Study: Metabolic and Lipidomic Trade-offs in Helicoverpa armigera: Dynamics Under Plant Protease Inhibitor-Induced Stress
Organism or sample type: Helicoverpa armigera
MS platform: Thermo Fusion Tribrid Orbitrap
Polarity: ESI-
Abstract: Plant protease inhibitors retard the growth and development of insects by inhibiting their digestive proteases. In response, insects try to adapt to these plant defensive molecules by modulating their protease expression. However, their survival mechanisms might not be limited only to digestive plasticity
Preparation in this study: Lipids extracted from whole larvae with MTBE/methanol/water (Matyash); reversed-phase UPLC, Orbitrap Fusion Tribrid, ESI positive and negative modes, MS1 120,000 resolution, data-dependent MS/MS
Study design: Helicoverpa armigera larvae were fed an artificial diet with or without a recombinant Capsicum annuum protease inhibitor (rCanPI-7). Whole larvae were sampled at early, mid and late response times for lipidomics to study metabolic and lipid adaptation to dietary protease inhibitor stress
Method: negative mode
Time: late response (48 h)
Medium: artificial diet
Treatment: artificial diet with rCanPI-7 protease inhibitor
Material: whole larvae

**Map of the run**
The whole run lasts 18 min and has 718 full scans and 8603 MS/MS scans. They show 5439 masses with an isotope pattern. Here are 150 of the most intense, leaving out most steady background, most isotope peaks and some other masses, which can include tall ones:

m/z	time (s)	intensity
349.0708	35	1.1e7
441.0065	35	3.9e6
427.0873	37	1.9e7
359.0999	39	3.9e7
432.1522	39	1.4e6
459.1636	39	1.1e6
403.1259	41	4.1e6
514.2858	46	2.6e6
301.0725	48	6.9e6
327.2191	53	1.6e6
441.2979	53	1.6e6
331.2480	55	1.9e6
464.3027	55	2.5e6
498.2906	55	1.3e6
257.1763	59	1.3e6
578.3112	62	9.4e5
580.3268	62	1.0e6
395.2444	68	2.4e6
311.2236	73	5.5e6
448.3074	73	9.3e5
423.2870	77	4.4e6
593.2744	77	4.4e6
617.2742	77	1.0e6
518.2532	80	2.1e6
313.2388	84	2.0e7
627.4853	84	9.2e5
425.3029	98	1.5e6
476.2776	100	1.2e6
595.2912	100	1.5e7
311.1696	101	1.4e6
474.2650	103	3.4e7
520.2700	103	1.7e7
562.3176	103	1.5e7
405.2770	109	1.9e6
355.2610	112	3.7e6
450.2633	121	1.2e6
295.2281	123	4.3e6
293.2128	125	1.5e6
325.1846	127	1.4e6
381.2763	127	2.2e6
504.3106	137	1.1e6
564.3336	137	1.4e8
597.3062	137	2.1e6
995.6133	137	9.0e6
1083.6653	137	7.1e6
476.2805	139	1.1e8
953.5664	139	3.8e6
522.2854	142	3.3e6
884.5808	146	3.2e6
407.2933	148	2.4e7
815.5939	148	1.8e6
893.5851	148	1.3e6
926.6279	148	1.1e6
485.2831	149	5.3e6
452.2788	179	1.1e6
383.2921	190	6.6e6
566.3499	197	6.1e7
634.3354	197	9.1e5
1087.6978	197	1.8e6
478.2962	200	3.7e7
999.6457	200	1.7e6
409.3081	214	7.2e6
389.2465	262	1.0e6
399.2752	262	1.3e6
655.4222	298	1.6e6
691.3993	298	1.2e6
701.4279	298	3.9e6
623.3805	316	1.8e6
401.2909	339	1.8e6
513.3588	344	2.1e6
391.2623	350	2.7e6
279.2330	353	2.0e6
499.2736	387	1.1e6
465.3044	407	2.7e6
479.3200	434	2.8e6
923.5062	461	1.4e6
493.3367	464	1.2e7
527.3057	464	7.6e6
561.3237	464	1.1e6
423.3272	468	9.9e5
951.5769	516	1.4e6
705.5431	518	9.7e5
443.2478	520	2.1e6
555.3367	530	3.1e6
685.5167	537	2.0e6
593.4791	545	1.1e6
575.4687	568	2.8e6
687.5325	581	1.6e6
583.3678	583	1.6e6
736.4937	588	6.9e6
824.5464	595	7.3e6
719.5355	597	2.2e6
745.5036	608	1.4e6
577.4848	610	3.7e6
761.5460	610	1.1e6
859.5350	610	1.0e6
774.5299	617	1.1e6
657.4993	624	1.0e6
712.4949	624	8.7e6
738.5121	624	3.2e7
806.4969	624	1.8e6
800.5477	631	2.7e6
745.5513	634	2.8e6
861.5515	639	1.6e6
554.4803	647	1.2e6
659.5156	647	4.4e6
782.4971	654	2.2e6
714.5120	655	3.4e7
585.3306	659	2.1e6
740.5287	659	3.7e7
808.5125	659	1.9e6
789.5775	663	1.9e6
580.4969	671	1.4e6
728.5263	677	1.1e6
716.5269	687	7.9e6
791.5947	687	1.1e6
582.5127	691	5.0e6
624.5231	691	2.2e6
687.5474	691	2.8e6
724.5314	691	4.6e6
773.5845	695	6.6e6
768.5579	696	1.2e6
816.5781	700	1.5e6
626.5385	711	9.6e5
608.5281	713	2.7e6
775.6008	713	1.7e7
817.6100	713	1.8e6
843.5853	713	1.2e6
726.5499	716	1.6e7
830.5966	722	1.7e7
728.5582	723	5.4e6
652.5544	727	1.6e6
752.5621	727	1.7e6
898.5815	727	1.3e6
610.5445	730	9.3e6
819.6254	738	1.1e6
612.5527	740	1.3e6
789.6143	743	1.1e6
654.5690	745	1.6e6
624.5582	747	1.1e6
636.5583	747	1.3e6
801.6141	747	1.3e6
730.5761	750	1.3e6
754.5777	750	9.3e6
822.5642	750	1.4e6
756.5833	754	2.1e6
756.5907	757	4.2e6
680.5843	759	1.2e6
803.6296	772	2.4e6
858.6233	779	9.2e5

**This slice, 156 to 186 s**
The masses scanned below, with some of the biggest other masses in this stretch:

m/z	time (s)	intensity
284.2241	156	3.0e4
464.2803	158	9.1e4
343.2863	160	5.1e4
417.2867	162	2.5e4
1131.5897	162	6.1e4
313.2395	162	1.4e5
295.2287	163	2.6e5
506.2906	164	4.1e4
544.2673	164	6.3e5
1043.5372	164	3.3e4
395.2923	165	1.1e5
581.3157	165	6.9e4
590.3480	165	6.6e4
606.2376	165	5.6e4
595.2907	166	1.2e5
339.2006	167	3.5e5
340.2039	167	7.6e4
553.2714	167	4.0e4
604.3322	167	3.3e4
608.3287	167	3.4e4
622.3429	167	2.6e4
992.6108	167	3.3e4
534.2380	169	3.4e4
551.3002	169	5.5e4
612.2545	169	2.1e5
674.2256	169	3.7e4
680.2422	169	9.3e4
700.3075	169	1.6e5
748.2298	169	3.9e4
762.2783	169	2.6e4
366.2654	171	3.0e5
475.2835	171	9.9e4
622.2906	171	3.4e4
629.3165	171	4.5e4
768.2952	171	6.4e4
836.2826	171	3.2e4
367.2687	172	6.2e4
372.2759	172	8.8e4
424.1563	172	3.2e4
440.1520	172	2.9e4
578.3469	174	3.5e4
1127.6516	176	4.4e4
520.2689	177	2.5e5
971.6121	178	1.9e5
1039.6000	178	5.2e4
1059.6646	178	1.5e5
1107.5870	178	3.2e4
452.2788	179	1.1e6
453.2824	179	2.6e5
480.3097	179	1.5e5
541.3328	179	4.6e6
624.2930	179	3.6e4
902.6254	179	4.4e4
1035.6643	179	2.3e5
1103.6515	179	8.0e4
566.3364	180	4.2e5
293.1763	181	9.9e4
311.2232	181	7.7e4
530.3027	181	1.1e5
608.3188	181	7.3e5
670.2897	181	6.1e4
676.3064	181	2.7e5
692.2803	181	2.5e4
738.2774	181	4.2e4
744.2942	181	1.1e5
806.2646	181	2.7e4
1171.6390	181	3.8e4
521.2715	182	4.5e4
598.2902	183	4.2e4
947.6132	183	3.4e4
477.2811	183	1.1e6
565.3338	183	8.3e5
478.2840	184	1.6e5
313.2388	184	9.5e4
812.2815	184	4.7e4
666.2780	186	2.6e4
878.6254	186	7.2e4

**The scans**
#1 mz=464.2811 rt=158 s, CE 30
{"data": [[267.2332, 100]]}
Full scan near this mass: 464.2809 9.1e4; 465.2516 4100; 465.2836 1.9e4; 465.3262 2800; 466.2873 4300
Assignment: Level 3: LPE 17:1 | C22H44NO7P | [M-H]-.
Peak assignments:
- m/z 267.2332 C17H31O2-

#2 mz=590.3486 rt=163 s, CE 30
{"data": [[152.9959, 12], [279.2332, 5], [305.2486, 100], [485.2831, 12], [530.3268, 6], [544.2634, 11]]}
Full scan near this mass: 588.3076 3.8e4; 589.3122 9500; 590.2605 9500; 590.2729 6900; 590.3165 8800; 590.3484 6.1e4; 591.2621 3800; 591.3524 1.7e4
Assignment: Fragments are those of a lysophosphatidylcholine. Mass fits LPC 20:3, C28H52NO7P, as [M+HCOO]-.
Peak assignments:
- m/z 530.3268 C27H49NO7P- (loss of C2H4O2)
- m/z 305.2486 C20H33O2-
- m/z 279.2332 C18H31O2-
- m/z 152.9959 C3H6O5P-

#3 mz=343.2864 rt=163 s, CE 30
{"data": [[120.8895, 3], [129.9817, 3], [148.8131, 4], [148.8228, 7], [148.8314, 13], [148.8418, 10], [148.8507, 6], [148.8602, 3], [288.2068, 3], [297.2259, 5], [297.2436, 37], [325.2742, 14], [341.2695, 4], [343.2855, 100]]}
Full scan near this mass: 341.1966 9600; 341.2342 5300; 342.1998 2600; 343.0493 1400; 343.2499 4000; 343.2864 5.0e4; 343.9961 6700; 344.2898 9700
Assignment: Ion formula C20H39O4-; adduct and structure open. This scan alone may not settle the call.
Chance of each structure for C20H40O4 [M-H]-:
- 0.11 ethyl 10,18-dihydroxyoctadecanoate, CCOC(=O)CCCCCCCCC(O)CCCCCCCCO
- 0.06 ethyl 9,18-dihydroxyoctadecanoate, CCOC(=O)CCCCCCCC(O)CCCCCCCCCO
- 0.03 10,20-Dihydroxyeicosanoic acid, O=C(O)CCCCCCCCC(O)CCCCCCCCCCO
- 0.80 something else
Peak assignments:
- m/z 343.2855 C20H39O4- (precursor)
- m/z 325.2742 C20H37O3- (loss of H2O)
- m/z 297.2436 C18H33O3- (loss of C2H6O)

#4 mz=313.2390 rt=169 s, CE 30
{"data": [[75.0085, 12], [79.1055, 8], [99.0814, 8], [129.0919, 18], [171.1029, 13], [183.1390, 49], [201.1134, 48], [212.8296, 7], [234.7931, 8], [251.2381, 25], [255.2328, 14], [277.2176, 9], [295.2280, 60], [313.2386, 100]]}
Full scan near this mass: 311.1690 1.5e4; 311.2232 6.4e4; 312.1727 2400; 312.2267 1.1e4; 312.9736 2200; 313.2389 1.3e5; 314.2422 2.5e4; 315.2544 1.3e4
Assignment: Ion formula C18H33O4-; adduct and structure open. Class: Fatty Acyls.
Peak assignments:
- m/z 313.2386 C18H33O4- (precursor)
- m/z 295.2280 C18H31O3- (loss of H2O)
- m/z 277.2176 C18H29O2- (loss of 2 H2O)
- m/z 255.2328 C16H31O2- (loss of C2H2O2)
- m/z 251.2381 C17H31O- (loss of CH2O3)
- m/z 201.1134 C10H17O4-
- m/z 183.1390 C11H19O2-
- m/z 171.1029 C9H15O3-
- m/z 129.0919 C7H13O2-
- m/z 99.0814 C6H11O-
- m/z 75.0085 C2H3O3-

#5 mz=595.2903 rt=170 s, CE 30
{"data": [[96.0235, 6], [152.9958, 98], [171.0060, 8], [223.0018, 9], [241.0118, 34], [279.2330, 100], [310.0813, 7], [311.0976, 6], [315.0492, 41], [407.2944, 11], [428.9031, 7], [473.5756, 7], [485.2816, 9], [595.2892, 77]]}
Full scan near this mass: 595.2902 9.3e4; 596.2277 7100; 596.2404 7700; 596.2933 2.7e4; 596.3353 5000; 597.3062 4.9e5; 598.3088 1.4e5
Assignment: [M-H]- of LPI 18:2, C27H49O12P (rule-based lipid annotation).
Peak assignments:
- m/z 595.2892 C27H48O12P- (precursor)
- m/z 407.2944 C21H44O5P-
- m/z 279.2330 C18H31O2-
- m/z 241.0118 C6H10O8P-
- m/z 223.0018 C6H8O7P-
- m/z 171.0060 C3H8O6P-
- m/z 152.9958 C3H6O5P-

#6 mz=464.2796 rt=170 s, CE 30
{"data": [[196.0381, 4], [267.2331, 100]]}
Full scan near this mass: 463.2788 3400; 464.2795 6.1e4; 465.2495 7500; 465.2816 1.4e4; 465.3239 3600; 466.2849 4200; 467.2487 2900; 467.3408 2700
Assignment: Level 3: LPE 17:1 | C22H44NO7P | [M-H]-.
Peak assignments:
- m/z 267.2331 C17H31O2-
- m/z 196.0381 C5H11NO5P-

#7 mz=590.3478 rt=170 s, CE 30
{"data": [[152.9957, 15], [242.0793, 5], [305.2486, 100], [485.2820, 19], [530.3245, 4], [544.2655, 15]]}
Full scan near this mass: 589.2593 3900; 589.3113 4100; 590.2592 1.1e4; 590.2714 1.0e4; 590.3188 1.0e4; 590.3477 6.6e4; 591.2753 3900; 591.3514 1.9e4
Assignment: lysophosphatidylcholine; LPC 20:3; C28H52NO7P; [M+HCOO]-. Double-bond position and branching are not determined.
Peak assignments:
- m/z 530.3245 C27H49NO7P- (loss of C2H4O2)
- m/z 305.2486 C20H33O2-
- m/z 242.0793 C7H17NO6P-
- m/z 152.9957 C3H6O5P-

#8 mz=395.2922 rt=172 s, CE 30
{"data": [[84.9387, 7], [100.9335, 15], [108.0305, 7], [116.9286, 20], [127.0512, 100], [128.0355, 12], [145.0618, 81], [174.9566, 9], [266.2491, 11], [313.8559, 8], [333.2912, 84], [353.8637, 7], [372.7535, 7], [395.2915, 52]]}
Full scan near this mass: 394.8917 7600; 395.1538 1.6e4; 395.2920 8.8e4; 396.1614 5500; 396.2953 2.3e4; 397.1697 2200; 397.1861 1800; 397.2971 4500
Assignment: Ion C22H39N2O4-, likely [M-H]- of C22H40N2O4; structure open. Class: Carboxylic acids and derivatives.
Peak assignments:
- m/z 395.2915 C22H39N2O4- (precursor)
- m/z 333.2912 C21H37N2O- (loss of CH2O3)
- m/z 266.2491 C17H32NO-
- m/z 145.0618 C5H9N2O3-
- m/z 128.0355 C5H6NO3-
- m/z 127.0512 C5H7N2O2-
- m/z 108.0305 C2H6NO4-

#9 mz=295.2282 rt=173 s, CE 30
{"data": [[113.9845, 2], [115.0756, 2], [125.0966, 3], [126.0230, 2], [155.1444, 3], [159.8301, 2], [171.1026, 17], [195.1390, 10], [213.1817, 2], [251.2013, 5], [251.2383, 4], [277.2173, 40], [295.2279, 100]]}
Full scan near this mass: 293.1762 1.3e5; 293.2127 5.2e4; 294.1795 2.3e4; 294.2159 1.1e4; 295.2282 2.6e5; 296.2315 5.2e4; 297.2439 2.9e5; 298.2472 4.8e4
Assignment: Ion formula C18H31O3-; adduct and structure open. Class: Fatty Acyls.
Peak assignments:
- m/z 295.2279 C18H31O3- (precursor)
- m/z 277.2173 C18H29O2- (loss of H2O)
- m/z 251.2383 C17H31O- (loss of CO2)
- m/z 251.2013 C16H27O2- (loss of C2H4O)
- m/z 195.1390 C12H19O2-
- m/z 171.1026 C9H15O3-
- m/z 155.1444 C10H19O-
- m/z 125.0966 C8H13O-
- m/z 115.0756 C6H11O2-

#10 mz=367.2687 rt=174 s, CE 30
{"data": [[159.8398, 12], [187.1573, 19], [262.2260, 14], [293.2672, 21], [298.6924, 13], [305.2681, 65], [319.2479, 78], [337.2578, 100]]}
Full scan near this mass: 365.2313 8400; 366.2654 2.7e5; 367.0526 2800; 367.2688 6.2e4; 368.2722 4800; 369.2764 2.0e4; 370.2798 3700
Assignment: Ion formula C21H36NO4-; adduct and structure open. The selected precursor is its M+1 isotope peak.

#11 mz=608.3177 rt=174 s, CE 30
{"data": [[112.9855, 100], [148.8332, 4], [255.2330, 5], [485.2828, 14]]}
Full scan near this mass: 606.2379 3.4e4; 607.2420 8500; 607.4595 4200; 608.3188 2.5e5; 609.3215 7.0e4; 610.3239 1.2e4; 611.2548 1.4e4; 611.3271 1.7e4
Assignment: Ion formula C26H52NNaO11P-; adduct and structure open. This ion alone may not settle the call.
Peak assignments:
- m/z 255.2330 C16H31O2-
- m/z 112.9855 C2H2NaO4-

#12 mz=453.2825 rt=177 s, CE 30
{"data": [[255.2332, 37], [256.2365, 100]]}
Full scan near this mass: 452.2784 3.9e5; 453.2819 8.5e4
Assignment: Ion formula C21H43NO7P-; adduct and structure open. The selected precursor is its M+1 isotope peak.

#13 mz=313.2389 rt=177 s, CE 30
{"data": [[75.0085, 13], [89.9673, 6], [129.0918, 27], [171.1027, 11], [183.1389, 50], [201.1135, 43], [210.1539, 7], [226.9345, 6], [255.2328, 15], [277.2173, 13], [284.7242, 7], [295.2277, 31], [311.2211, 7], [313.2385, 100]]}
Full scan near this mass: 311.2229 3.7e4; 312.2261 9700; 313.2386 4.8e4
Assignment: Ion formula C18H33O4-; adduct and structure open. Class: Fatty Acyls.
Peak assignments:
- m/z 313.2385 C18H33O4- (precursor)
- m/z 295.2277 C18H31O3- (loss of H2O)
- m/z 277.2173 C18H29O2- (loss of 2 H2O)
- m/z 255.2328 C16H31O2- (loss of C2H2O2)
- m/z 201.1135 C10H17O4-
- m/z 183.1389 C11H19O2-
- m/z 171.1027 C9H15O3-
- m/z 129.0918 C7H13O2-
- m/z 75.0085 C2H3O3-

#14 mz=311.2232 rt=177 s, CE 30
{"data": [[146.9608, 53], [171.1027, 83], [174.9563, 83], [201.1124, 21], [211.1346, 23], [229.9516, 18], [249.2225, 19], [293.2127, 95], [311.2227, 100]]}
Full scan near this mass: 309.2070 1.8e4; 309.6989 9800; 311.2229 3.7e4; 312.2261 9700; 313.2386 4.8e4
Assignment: Ion formula probably C18H31O4-. May be an in-source fragment.
Peak assignments:
- m/z 311.2227 C18H31O4- (precursor)
- m/z 293.2127 C18H29O3- (loss of H2O)
- m/z 249.2225 C17H29O- (loss of CH2O3)
- m/z 211.1346 C12H19O3-
- m/z 201.1124 C10H17O4-
- m/z 171.1027 C9H15O3-

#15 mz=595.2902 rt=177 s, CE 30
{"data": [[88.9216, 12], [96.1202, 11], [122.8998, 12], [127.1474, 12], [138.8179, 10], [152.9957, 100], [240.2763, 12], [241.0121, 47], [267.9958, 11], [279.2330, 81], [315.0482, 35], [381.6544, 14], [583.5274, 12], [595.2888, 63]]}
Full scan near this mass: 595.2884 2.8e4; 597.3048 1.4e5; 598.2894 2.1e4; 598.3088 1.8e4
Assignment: [M-H]- of LPI 18:2, C27H49O12P (rule-based lipid annotation).
Peak assignments:
- m/z 595.2888 C27H48O12P- (precursor)
- m/z 315.0482 C9H16O10P-
- m/z 279.2330 C18H31O2-
- m/z 241.0121 C6H10O8P-
- m/z 152.9957 C3H6O5P-

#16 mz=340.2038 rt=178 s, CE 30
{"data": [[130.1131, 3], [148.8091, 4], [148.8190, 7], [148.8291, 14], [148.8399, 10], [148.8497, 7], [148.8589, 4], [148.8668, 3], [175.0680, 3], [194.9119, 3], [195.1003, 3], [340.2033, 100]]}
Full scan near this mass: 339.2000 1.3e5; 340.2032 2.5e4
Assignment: Ion formula probably C19H31O3S-. The selected precursor is its M+1 isotope peak.

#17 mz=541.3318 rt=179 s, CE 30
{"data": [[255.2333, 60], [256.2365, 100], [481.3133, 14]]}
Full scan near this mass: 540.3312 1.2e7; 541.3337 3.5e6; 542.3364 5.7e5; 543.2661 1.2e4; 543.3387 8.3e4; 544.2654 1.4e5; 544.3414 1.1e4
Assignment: Ion formula C25H51NO9P-; adduct and structure open. The selected precursor is its M+1 isotope peak.

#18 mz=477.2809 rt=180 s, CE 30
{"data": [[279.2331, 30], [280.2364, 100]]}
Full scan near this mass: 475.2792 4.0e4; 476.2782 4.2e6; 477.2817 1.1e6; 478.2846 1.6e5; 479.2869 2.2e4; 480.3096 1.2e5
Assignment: Ion formula C23H43NO7P-; adduct and structure open. The selected precursor is its M+1 isotope peak.

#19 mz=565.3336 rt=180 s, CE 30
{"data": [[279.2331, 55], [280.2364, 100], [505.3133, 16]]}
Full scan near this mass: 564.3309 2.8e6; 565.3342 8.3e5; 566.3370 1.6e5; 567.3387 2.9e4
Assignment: Ion formula C27H51NO9P-; adduct and structure open. The selected precursor is its M+1 isotope peak.

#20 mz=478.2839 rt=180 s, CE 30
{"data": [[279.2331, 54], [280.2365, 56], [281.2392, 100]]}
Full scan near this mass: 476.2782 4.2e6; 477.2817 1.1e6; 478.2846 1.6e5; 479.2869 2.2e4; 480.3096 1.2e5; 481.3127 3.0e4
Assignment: Likely the lipid LPE 18:2 (C23H44NO7P, [M-H]-). The selected precursor is its M+2 isotope peak.

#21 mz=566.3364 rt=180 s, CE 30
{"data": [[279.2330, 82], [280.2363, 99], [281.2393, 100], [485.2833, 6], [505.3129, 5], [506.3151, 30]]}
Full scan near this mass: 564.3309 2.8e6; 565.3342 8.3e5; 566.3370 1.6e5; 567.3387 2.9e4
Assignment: Likely the lipid LPC 18:2 (C26H50NO7P, [M+HCOO]-). The selected precursor is its M+2 isotope peak.

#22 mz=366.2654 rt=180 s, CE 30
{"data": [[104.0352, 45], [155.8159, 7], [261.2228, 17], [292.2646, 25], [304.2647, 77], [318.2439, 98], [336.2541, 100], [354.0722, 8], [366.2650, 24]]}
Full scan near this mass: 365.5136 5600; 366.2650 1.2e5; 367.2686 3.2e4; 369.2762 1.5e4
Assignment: A weak lead: FA 18:2 amide of serine, C21H37NO4, [M-H]-.
Peak assignments:
- m/z 366.2650 C21H36NO4- (precursor)
- m/z 336.2541 C20H34NO3- (loss of CH2O)
- m/z 318.2439 C20H32NO2- (loss of CH4O2)
- m/z 304.2647 C20H34NO- (loss of CH2O3)
- m/z 292.2646 C19H34NO- (loss of C2H2O3)
- m/z 261.2228 C18H29O-
- m/z 104.0352 C3H6NO3-

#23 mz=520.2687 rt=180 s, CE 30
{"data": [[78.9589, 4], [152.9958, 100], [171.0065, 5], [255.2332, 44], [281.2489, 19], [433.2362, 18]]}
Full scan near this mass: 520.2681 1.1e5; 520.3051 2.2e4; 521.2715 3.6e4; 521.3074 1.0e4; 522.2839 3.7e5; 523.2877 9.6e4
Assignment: A weak lead: LPS 18:2, C24H44NO9P, [M-H]-.
Peak assignments:
- m/z 433.2362 C21H38O7P- (loss of C3H5NO2)
- m/z 281.2489 C18H33O2-
- m/z 255.2332 C16H31O2-
- m/z 171.0065 C3H8O6P-
- m/z 152.9958 C3H6O5P-
- m/z 78.9589 O3P-

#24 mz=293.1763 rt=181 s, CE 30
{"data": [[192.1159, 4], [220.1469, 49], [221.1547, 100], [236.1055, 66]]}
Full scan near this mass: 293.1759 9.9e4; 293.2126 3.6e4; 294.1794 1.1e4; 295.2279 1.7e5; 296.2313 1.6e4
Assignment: Ranked ion formulas (unconfirmed): C17H25O4- 0.83. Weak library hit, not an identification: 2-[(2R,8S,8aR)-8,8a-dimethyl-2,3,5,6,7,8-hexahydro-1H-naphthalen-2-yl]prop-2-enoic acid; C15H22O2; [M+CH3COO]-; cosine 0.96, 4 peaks.

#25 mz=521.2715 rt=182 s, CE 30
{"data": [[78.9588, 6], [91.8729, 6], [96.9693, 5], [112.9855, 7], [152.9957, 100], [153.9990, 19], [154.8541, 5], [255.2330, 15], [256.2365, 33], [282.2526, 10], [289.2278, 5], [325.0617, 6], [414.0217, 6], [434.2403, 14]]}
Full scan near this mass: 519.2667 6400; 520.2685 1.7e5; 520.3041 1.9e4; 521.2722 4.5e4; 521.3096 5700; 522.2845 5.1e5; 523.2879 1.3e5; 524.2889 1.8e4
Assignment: A weak lead: LPS 18:2, C24H44NO9P, [M-H]-. The selected precursor is its M+1 isotope peak.

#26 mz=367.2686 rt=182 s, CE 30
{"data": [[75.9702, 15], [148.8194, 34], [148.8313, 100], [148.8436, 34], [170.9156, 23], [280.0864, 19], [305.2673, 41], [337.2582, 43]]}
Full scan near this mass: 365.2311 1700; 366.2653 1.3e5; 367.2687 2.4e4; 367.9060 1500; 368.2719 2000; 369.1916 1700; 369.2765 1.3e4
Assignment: Ion formula C21H36NO4-; adduct and structure open. The selected precursor is its M+1 isotope peak.

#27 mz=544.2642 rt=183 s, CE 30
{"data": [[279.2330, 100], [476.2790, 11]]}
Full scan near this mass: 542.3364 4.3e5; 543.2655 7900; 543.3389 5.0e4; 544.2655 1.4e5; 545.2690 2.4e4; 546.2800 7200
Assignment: Ion formula probably C24H44NNaO9P-. This ion alone may not settle the call.
Peak assignments:
- m/z 279.2330 C18H31O2-

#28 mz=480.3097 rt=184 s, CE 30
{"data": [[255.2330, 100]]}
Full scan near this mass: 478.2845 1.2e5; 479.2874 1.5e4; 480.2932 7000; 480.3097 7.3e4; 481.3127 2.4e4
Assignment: Ion formula probably C25H42N3O6-.
Chance of each structure for C25H43N3O6 [M-H]-:
- 0.42 P-Ara-C, CCCCCCCCCCCCCCCC(=O)OCC1OC(n2ccc(N)nc2=O)C(O)C1O
- 0.58 something else
Peak assignments:
- m/z 255.2330 C16H31O2-

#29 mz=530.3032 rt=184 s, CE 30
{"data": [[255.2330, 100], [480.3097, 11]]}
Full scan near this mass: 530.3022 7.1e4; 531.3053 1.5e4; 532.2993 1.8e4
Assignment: Likely the lipid LPC 16:0 (C24H50NO7P, [M+Cl]-).
Peak assignments:
- m/z 255.2330 C16H31O2-

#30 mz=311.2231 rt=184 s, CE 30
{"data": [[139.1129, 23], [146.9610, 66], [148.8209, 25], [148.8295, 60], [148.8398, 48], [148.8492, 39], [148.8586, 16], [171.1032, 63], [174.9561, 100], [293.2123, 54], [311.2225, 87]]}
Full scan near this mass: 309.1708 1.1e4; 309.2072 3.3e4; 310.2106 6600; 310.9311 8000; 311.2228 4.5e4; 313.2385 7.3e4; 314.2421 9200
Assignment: Ion formula probably C18H31O4-. May be an in-source fragment. Much of the strong signal is not assigned to this ion.

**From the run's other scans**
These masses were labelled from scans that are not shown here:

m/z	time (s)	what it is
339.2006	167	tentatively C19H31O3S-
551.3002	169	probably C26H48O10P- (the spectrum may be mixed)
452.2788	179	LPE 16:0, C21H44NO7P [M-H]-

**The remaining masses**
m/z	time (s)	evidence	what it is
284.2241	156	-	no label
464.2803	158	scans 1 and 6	LPE 17:1, C22H44NO7P [M-H]-
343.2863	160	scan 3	probably C20H39O4-
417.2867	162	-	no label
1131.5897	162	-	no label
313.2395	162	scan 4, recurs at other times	C18H33O4- (perhaps background, or a peak's tail)
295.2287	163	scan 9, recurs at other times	C18H31O3- (perhaps background, or a peak's tail)
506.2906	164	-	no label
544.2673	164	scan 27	tentatively C24H44NNaO9P-
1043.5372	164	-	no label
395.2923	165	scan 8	probably C22H40N2O4 [M-H]-
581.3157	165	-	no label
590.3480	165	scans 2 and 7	LPC 20:3, C28H52NO7P [M+HCOO]-
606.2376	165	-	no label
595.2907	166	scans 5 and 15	LPI 18:2, C27H49O12P [M-H]-
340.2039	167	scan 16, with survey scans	probably an isotope peak of 339.2006
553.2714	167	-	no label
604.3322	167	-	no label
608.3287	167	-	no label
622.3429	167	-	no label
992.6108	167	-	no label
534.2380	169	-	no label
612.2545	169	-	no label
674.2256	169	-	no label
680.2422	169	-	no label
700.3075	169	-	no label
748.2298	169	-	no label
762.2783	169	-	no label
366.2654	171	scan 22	tentatively FA 18:2 amide of serine, C21H37NO4 [M-H]-
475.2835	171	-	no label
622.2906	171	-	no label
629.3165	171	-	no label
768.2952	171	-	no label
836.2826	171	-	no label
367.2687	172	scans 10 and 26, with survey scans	probably an isotope peak of 366.2654
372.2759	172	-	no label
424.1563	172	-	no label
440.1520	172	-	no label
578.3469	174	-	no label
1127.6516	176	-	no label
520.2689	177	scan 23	tentatively LPS 18:2, C24H44NO9P [M-H]-
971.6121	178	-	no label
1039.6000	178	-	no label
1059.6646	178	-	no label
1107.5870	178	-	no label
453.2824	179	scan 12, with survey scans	probably an isotope peak of 452.2788
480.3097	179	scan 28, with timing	C25H42N3O6-, probably an in-source fragment of the molecule that gives 530.3027 (likely LPC 16:0)
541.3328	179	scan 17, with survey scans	probably an isotope peak of 540.3320
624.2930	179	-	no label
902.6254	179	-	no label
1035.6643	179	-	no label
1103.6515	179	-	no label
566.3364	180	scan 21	perhaps an isotope peak of C27H51NO9P-
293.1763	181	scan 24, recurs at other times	no label (perhaps background, or a peak's tail)
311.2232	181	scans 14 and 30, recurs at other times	tentatively C18H31O4- (perhaps background, or a peak's tail)
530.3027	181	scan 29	likely LPC 16:0, C24H50NO7P [M+Cl]-
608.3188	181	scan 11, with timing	probably C26H52NNaO11P-, though it may just be [M+CF3COO]- of the molecule that gives 530.3027 (likely LPC 16:0)
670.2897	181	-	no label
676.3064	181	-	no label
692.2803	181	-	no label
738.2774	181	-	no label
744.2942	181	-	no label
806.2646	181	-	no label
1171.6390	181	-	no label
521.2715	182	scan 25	perhaps an isotope peak of C24H43NO9P-
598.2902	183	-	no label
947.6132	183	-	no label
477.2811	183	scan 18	perhaps an isotope peak of C23H43NO7P-
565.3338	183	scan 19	perhaps an isotope peak of C27H51NO9P-
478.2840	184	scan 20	perhaps an isotope peak of C23H43NO7P-
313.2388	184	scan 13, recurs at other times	C18H33O4- (perhaps background, or a peak's tail)
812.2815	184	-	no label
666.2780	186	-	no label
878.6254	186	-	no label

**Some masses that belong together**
- At 181 s, 2 masses probably come from one molecule, likely LPC 16:0 (C24H50NO7P): 530.3027 [M+Cl]- and 480.3097 fragment.